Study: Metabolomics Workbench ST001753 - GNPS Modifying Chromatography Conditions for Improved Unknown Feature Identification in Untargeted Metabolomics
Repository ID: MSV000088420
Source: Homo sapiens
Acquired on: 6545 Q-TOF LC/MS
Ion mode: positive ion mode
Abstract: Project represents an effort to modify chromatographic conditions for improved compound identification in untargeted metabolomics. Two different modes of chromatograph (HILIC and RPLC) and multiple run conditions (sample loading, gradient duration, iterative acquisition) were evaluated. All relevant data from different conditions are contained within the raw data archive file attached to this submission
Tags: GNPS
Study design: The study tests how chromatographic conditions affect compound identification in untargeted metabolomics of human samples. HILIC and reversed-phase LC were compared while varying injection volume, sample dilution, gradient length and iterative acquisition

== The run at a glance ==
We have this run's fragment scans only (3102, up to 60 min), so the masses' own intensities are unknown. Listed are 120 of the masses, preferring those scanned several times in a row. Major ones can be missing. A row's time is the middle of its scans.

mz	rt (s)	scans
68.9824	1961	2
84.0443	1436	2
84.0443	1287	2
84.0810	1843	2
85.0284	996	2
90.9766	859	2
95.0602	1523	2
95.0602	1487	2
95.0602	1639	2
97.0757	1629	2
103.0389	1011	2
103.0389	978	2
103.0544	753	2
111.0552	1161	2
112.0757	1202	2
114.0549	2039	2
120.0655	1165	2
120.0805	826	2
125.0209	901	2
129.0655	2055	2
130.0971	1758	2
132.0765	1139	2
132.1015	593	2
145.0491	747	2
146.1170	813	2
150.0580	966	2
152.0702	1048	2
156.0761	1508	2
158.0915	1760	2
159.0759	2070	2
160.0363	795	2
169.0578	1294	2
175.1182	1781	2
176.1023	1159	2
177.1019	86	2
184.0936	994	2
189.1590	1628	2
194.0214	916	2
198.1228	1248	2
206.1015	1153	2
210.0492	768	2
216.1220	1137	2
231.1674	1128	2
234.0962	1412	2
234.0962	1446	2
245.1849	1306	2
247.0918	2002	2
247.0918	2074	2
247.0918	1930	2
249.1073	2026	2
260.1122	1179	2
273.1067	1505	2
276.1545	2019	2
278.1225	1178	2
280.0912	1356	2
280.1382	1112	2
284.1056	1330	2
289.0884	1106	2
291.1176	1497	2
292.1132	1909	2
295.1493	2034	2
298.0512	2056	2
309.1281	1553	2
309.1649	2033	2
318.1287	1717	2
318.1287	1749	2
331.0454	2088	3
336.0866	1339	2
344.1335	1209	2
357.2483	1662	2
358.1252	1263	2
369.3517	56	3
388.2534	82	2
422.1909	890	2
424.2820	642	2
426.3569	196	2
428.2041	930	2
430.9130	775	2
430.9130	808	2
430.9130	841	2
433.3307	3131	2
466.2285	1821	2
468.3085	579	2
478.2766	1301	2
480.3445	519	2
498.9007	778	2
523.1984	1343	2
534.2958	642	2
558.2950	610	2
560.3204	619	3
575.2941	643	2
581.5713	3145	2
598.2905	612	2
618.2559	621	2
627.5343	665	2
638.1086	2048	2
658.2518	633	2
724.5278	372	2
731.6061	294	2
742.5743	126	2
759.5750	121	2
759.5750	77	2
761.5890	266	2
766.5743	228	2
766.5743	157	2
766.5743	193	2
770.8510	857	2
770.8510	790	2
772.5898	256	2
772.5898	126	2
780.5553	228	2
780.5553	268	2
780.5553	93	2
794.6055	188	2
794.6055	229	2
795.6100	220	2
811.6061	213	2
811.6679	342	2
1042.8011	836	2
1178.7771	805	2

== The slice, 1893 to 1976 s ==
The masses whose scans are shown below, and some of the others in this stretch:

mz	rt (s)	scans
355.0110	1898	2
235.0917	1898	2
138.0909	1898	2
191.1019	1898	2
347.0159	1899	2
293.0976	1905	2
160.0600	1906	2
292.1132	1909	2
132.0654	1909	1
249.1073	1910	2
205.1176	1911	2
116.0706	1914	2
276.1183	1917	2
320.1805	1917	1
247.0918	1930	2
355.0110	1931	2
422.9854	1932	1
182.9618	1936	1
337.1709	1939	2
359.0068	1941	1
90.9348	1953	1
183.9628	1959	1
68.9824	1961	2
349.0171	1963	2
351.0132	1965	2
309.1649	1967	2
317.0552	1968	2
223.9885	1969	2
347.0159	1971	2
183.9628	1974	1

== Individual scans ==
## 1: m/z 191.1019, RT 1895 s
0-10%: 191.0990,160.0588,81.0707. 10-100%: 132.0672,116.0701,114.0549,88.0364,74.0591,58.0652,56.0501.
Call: C7H15N2O4+; most likely C7H14N2O4 as [M+H]+. No structure assigned. (p = 0.83). Class: Carboxylic acids and derivatives. A better scan would help confirm this.
Fragment ions:
- 56.0501 = C3H6N+
- 58.0652 = C3H8N+
- 74.0591 = C3H8NO+
- 81.0707 = C6H9+
- 114.0549 = C5H8NO2+ (C2H7NO2 lost)
- 116.0701 = C5H10NO2+ (C2H5NO2 lost)

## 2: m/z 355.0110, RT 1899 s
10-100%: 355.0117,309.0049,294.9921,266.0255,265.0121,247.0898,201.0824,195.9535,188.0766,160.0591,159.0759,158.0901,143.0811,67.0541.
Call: Losses from the precursor: CH2O2 to 309.0049, C2H4O2 to 294.9921. Low-mass fragments fit 67.0541 C5H7+.

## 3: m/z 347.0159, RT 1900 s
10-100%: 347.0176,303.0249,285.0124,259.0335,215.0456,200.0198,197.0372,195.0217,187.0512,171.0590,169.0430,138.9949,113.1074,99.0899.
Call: Losses from the precursor: CO2 to 303.0249. Low-mass fragments fit 113.1074 C6H13N2+.

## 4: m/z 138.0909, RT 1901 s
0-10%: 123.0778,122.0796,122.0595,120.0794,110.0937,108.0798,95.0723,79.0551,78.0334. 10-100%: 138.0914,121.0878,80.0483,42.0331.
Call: Ion formula C8H12NO+; adduct and structure open. (p = 1.00). Class: Pyridines and derivatives.
Fragment ions:
- 42.0331 = C2H4N+ (C6H8O lost)
- 78.0334 = C5H4N+ (C3H8O lost)
- 79.0551 = C6H7+ (C2H5NO lost)
- 80.0483 = C5H6N+ (C3H6O lost)
- 108.0798 = C7H10N+ (CH2O lost)
- 120.0794 = C8H10N+ (H2O lost)
- 122.0595 = C7H8NO+ (CH4 lost)
- 138.0914 = C8H12NO+ (precursor)
Ranked candidates for C8H12NO [M]+:
- 0.26 1-hydroxy-3,4,5-trimethylpyridin-1-ium, Cc1c[n+](O)cc(C)c1C
- 0.13 1-hydroxy-2,3,4-trimethylpyridin-1-ium, Cc1cc[n+](O)c(C)c1C
- 0.12 1-hydroxy-2,3,6-trimethylpyridin-1-ium, Cc1ccc(C)[n+](O)c1C
- 0.09 1-hydroxy-2,4,6-trimethylpyridin-1-ium, Cc1cc(C)[n+](O)c(C)c1
- 0.40 something else

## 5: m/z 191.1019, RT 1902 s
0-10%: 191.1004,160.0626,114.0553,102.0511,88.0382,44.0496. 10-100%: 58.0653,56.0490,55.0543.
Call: C7H15N2O4+; most likely C7H14N2O4 as [M+H]+. No structure assigned. (p = 0.95). Class: Carboxylic acids and derivatives.
Fragment ions:
- 44.0496 = C2H6N+
- 55.0543 = C4H7+
- 56.0490 = C3H6N+
- 58.0653 = C3H8N+
- 114.0553 = C5H8NO2+ (C2H7NO2 lost)
- 191.1004 = C7H15N2O4+ (precursor)

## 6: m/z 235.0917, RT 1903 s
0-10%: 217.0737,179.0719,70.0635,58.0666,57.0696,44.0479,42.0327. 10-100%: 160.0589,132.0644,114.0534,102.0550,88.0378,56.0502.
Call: Tentatively Ethylenediaminetriacetic acid, O=C(O)CNCCN(CC(=O)O)CC(=O)O or a related isomer (C8H14N2O6, [M+H]+). (p = 0.51). Class: Carboxylic acids and derivatives.
Fragment ions:
- 44.0479 = C2H6N+
- 56.0502 = C3H6N+
- 57.0696 = C4H9+
- 88.0378 = C3H6NO2+
- 102.0550 = C4H8NO2+
- 132.0644 = C5H10NO3+
- 160.0589 = C6H10NO4+ (C2H5NO2 lost)
Ranked candidates for C8H14N2O6 [M+H]+:
- 0.40 Ethylenediaminetriacetic acid, O=C(O)CNCCN(CC(=O)O)CC(=O)O
- 0.60 something else

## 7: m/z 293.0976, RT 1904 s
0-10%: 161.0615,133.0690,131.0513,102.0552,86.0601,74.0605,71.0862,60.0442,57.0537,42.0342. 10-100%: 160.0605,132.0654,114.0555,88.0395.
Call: [M+H]+, C10H16N2O8, OC(=O)CN(CCN(CC(=O)O)CC(=O)O)CC(=O)O, EDTA [level 2] A positional isomer or stereoisomer could give the same spectrum. Class: Carboxylic acids and derivatives.
Fragment ions:
- 60.0442 = C2H6NO+
- 74.0605 = C3H8NO+
- 86.0601 = C4H8NO+
- 88.0395 = C3H6NO2+
- 102.0552 = C4H8NO2+
- 114.0555 = C5H8NO2+
- 132.0654 = C5H10NO3+
- 160.0605 = C6H10NO4+ (piece *CCN(CC(=O)O)CC(=O)O)

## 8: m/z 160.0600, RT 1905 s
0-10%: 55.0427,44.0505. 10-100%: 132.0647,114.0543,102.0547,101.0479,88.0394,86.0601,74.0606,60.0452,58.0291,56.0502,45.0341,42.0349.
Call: Ion formula C6H10NO4+; adduct and structure open. (p = 0.99). Class: Carboxylic acids and derivatives. May be an in-source fragment.
Fragment ions:
- 42.0349 = C2H4N+
- 44.0505 = C2H6N+
- 45.0341 = C2H5O+
- 56.0502 = C3H6N+
- 58.0291 = C2H4NO+
- 60.0452 = C2H6NO+
- 74.0606 = C3H8NO+ (C3H2O3 lost)
- 86.0601 = C4H8NO+ (C2H2O3 lost)
- 88.0394 = C3H6NO2+ (C3H4O2 lost)
- 102.0547 = C4H8NO2+ (C2H2O2 lost)
- 114.0543 = C5H8NO2+ (CH2O2 lost)
- 132.0647 = C5H10NO3+ (CO lost)

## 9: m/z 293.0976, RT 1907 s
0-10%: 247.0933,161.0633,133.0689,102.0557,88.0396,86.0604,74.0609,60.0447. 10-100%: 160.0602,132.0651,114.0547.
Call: EDTA, C10H16N2O8, [M+H]+, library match (level 2). SMILES O=C(O)CN(CCN(CC(=O)O)CC(=O)O)CC(=O)O Isomers are not excluded. Belongs to Carboxylic acids and derivatives.
Fragment ions:
- 60.0447 = C2H6NO+
- 74.0609 = C3H8NO+
- 86.0604 = C4H8NO+
- 88.0396 = C3H6NO2+
- 102.0557 = C4H8NO2+
- 114.0547 = C5H8NO2+
- 132.0651 = C5H10NO3+
- 160.0602 = C6H10NO4+ (piece *CCN(CC(=O)O)CC(=O)O)
- 247.0933 = C9H15N2O6+ (CH2O2 lost)

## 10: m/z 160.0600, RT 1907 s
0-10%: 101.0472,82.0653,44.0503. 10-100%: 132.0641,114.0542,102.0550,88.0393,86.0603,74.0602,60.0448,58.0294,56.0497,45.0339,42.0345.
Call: Ion formula C6H10NO4+; adduct and structure open. (p = 0.99). Class: Carboxylic acids and derivatives.
Fragment ions:
- 42.0345 = C2H4N+
- 44.0503 = C2H6N+
- 45.0339 = C2H5O+
- 56.0497 = C3H6N+
- 58.0294 = C2H4NO+
- 60.0448 = C2H6NO+
- 74.0602 = C3H8NO+ (C3H2O3 lost)
- 86.0603 = C4H8NO+ (C2H2O3 lost)
- 88.0393 = C3H6NO2+ (C3H4O2 lost)
- 102.0550 = C4H8NO2+ (C2H2O2 lost)
- 114.0542 = C5H8NO2+ (CH2O2 lost)
- 132.0641 = C5H10NO3+ (CO lost)

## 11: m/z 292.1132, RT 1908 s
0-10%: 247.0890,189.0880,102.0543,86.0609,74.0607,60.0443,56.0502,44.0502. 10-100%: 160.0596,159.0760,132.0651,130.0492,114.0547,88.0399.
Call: Tentatively NC(=O)CN(CCN(CC(=O)O)CC(=O)O)CC(=O)O or a related isomer (C10H17N3O7, [M+H]+). (p = 0.51). Class: Carboxylic acids and derivatives.
Fragment ions:
- 74.0607 = C3H8NO+
- 86.0609 = C4H8NO+
- 88.0399 = C3H6NO2+
- 102.0543 = C4H8NO2+
- 114.0547 = C5H8NO2+
- 130.0492 = C5H8NO3+
- 132.0651 = C5H10NO3+
- 159.0760 = C6H11N2O3+
- 160.0596 = C6H10NO4+
Ranked candidates for C10H17N3O7 [M+H]+:
- 0.40 NC(=O)CN(CCN(CC(=O)O)CC(=O)O)CC(=O)O
- 0.60 something else

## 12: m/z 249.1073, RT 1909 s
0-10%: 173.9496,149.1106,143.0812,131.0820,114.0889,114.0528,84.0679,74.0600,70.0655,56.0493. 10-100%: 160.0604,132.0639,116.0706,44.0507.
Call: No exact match. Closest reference: EDTA, O=C(O)CN(CCN(CC(=O)O)CC(=O)O)CC(=O)O ([M+H]+ 293.0979), shifted by -43.9898 (-CO2). Likely C9H16N2O6, observed as [M+H]+. Treat the relationship as a lead only.
Fragment ions:
- 44.0507 = C2H6N+
- 56.0493 = C3H6N+
- 70.0655 = C4H8N+
- 74.0600 = C3H8NO+
- 116.0706 = C5H10NO2+
- 160.0604 = C6H10NO4+ (C3H7NO2 lost)

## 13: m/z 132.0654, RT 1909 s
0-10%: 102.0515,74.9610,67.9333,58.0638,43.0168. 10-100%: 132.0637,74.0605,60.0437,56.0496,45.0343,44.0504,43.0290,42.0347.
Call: Ion formula probably C5H10NO3+. May be an in-source fragment. (p = 0.82).
Fragment ions:
- 42.0347 = C2H4N+ (C3H6O3 lost)
- 43.0168 = C2H3O+ (C3H7NO2 lost)
- 44.0504 = C2H6N+ (C3H4O3 lost)
- 45.0343 = C2H5O+ (C3H5NO2 lost)
- 56.0496 = C3H6N+ (C2H4O3 lost)
- 58.0638 = C3H8N+ (C2H2O3 lost)
- 60.0437 = C2H6NO+ (C3H4O2 lost)
- 74.0605 = C3H8NO+ (C2H2O2 lost)

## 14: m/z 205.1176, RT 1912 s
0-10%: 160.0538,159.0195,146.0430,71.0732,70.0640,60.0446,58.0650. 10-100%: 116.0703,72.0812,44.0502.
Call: C8H17N2O4+; most likely C8H16N2O4 as [M+H]+. No structure assigned. (p = 0.98). Class: Carboxylic acids and derivatives.
Fragment ions:
- 44.0502 = C2H6N+
- 60.0446 = C2H6NO+
- 72.0812 = C4H10N+
- 116.0703 = C5H10NO2+ (C3H7NO2 lost)

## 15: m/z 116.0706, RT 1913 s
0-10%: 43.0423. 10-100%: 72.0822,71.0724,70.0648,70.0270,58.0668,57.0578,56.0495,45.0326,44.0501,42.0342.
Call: Ion formula C5H10NO2+; adduct and structure open. (p = 1.00).
Fragment ions:
- 42.0342 = C2H4N+ (C3H6O2 lost)
- 44.0501 = C2H6N+ (C3H4O2 lost)
- 45.0326 = C2H5O+ (C3H5NO lost)
- 56.0495 = C3H6N+ (C2H4O2 lost)
- 70.0648 = C4H8N+ (CH2O2 lost)
- 72.0822 = C4H10N+ (CO2 lost)

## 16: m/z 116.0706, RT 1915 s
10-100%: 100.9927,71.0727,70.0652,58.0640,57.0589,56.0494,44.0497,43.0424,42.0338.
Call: Ion formula C5H10NO2+; adduct and structure open. (p = 1.00).
Fragment ions:
- 42.0338 = C2H4N+ (C3H6O2 lost)
- 44.0497 = C2H6N+ (C3H4O2 lost)
- 56.0494 = C3H6N+ (C2H4O2 lost)
- 58.0640 = C3H8N+ (C2H2O2 lost)
- 70.0652 = C4H8N+ (CH2O2 lost)

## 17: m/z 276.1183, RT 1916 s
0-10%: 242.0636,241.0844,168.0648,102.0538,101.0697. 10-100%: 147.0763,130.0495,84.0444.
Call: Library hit: gamma-Glutamylglutamine; C10H17N3O6; [M+H]+; O=C(CCC(N)C(=O)O)NC(CCC(N)=O)C(=O)O. The spectrum does not separate it from Glu-Gln (N=C(O)CCC(N=C(O)C(N)CCC(=O)O)C(=O)O).
Fragment ions:
- 84.0444 = C4H6NO+
- 101.0697 = C4H9N2O+
- 130.0495 = C5H8NO3+
- 147.0763 = C5H11N2O3+
- 168.0648 = C8H10NO3+

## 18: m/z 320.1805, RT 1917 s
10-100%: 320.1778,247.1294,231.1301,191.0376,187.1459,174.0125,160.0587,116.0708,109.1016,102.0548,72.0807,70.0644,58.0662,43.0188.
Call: Low-mass fragments fit 116.0708 C5H10NO2+, 109.1016 C8H13+, 102.0548 C4H8NO2+, 72.0807 C4H10N+, 70.0644 C4H8N+, 58.0662 C3H8N+, 43.0188 C2H3O+.

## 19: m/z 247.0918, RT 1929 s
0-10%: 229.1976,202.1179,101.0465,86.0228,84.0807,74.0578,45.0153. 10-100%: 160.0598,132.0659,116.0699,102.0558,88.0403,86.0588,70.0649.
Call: Ion formula C9H15N2O6+; adduct and structure open. (p = 1.00). Class: Carboxylic acids and derivatives.
Fragment ions:
- 70.0649 = C4H8N+
- 84.0807 = C5H10N+
- 86.0228 = C3H4NO2+
- 86.0588 = C4H8NO+
- 88.0403 = C3H6NO2+
- 102.0558 = C4H8NO2+
- 116.0699 = C5H10NO2+
- 132.0659 = C5H10NO3+
- 160.0598 = C6H10NO4+ (C3H5NO2 lost)
Ranked candidates:
- 0.17 O=C(O)CN(CO)CCN(CC(=O)O)CC(=O)O as [M+H-H2O]+
- 0.06 C=[N+](CCN(CC(=O)O)CC(=O)O)CC(=O)O as [M]+
- 0.77 something else

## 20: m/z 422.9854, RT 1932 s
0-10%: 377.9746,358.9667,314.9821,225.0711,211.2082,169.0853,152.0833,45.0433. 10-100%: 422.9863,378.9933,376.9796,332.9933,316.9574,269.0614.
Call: Losses from the precursor: CO2 to 378.9933, CH2O2 to 376.9796. Ranked ion formulas (unconfirmed): C13H16BrN2O7S+, score 0.13.

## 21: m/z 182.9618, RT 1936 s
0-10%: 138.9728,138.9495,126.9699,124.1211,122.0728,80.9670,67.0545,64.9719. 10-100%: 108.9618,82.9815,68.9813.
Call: Reads as inorganic or metal-containing ion. (p = 0.80)

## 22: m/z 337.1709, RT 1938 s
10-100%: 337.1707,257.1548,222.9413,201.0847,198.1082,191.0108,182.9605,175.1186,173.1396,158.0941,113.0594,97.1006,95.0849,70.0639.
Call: Losses from the precursor: C6H10O5 to 175.1186. Low-mass fragments fit 97.1006 C7H13+, 70.0639 C4H8N+.

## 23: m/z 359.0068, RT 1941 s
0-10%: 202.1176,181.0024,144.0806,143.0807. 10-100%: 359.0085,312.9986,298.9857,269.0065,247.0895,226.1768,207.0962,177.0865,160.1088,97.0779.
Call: Losses from the precursor: C2H4O2 to 298.9857.

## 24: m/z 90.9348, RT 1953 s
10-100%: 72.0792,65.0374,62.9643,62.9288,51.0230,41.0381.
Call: No annotation.

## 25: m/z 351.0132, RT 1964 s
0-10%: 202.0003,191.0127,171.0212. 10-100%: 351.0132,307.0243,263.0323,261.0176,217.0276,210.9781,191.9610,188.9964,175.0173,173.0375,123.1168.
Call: Losses from the precursor: CO2 to 307.0243. Low-mass fragments fit 123.1168 C9H15+. Ranked ion formulas (unconfirmed): C9H12N4O7PS+, score 0.10.

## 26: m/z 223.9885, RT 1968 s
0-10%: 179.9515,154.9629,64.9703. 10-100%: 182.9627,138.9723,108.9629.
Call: Reads as inorganic or metal-containing ion. (p = 0.80)

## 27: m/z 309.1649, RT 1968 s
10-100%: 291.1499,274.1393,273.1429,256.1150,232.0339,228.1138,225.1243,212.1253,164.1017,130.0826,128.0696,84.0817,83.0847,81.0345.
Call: Tentatively fructosyl-lysine, NC(CCCCNCC(=O)C(O)C(O)C(O)CO)C(=O)O (C12H24N2O7, [M+H]+). (p = 0.56).
Fragment ions:
- 81.0345 = C5H5O+
- 83.0847 = C6H11+
- 84.0817 = C5H10N+
- 128.0696 = C6H10NO2+
- 225.1243 = C11H17N2O3+
- 273.1429 = C12H21N2O5+ (2 H2O lost)
Ranked candidates for C12H24N2O7 [M+H]+:
- 0.56 fructosyl-lysine, NC(CCCCNCC(=O)C(O)C(O)C(O)CO)C(=O)O
- 0.04 NCCCCC(NCC1(O)OCC(O)C(O)C1O)C(=O)O
- 0.04 NC(CCCCNCC1(O)OCC(O)C(O)C1O)C(=O)O
- 0.36 something else

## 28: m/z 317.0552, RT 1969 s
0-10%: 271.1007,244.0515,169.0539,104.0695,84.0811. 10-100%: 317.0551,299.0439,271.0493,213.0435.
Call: Losses from the precursor: H2O to 299.0439, CH2O2 to 271.0493. Low-mass fragments fit 104.0695 C4H10NO2+. Ranked ion formulas (unconfirmed): C12H14ClN2O6+, score 0.09.

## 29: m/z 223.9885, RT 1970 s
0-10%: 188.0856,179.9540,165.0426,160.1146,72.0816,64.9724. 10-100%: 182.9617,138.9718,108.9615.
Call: Reads as inorganic or metal-containing ion. (p = 0.80)

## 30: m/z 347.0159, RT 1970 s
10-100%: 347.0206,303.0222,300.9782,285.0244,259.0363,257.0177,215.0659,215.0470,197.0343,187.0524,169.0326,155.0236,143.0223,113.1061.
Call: Low-mass fragments fit 113.1061 C6H13N2+.

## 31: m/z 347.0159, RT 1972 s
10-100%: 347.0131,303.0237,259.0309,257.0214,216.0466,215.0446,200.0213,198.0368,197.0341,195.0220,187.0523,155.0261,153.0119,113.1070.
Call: Low-mass fragments fit 113.1070 C6H13N2+.

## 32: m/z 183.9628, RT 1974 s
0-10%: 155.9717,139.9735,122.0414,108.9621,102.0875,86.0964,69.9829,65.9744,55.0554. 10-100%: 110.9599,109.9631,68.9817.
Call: Reads as inorganic or metal-containing ion. (p = 0.80)

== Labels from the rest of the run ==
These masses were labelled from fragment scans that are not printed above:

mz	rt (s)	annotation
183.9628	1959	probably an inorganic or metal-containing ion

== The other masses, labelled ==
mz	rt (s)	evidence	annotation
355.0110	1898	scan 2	unknown
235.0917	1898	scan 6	tentatively Ethylenediaminetriacetic acid or an isomer, C8H14N2O6 [M+H]+
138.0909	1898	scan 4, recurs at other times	C8H12NO+ (perhaps background, or a peak's tail)
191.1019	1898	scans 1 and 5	probably C7H14N2O4 [M+H]+
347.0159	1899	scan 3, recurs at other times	unknown (perhaps background, or a peak's tail)
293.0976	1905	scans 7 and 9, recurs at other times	putatively EDTA, C10H16N2O8 [M+H]+, usually a lab contaminant (perhaps background, or a peak's tail)
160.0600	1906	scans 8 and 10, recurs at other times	C6H10NO4+ (perhaps background, or a peak's tail)
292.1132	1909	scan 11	tentatively NC(=O)CN(CCN(CC(=O)O)CC(=O)O)CC(=O)O or an isomer, C10H17N3O7 [M+H]+, usually a lab contaminant
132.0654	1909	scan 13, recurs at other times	tentatively C5H10NO3+ (perhaps background, or a peak's tail)
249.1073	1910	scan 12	probably C9H16N2O6 [M+H]+
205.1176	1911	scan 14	probably C8H16N2O4 [M+H]+
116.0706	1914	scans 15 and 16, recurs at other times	C5H10NO2+ (perhaps background, or a peak's tail)
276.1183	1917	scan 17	putatively gamma-Glutamylglutamine or an isomer, C10H17N3O6 [M+H]+
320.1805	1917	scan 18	unknown
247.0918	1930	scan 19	C9H15N2O6+
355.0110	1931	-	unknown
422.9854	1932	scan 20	unknown
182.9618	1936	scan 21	probably an inorganic or metal-containing ion
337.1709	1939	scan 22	unknown
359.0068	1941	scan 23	unknown
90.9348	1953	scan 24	unknown
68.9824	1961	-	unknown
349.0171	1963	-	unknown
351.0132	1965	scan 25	unknown
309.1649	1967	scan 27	tentatively fructosyl-lysine, C12H24N2O7 [M+H]+
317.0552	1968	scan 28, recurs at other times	unknown (perhaps background, or a peak's tail)
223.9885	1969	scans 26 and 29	probably an inorganic or metal-containing ion
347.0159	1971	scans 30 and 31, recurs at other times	unknown (perhaps background, or a peak's tail)
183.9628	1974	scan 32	probably an inorganic or metal-containing ion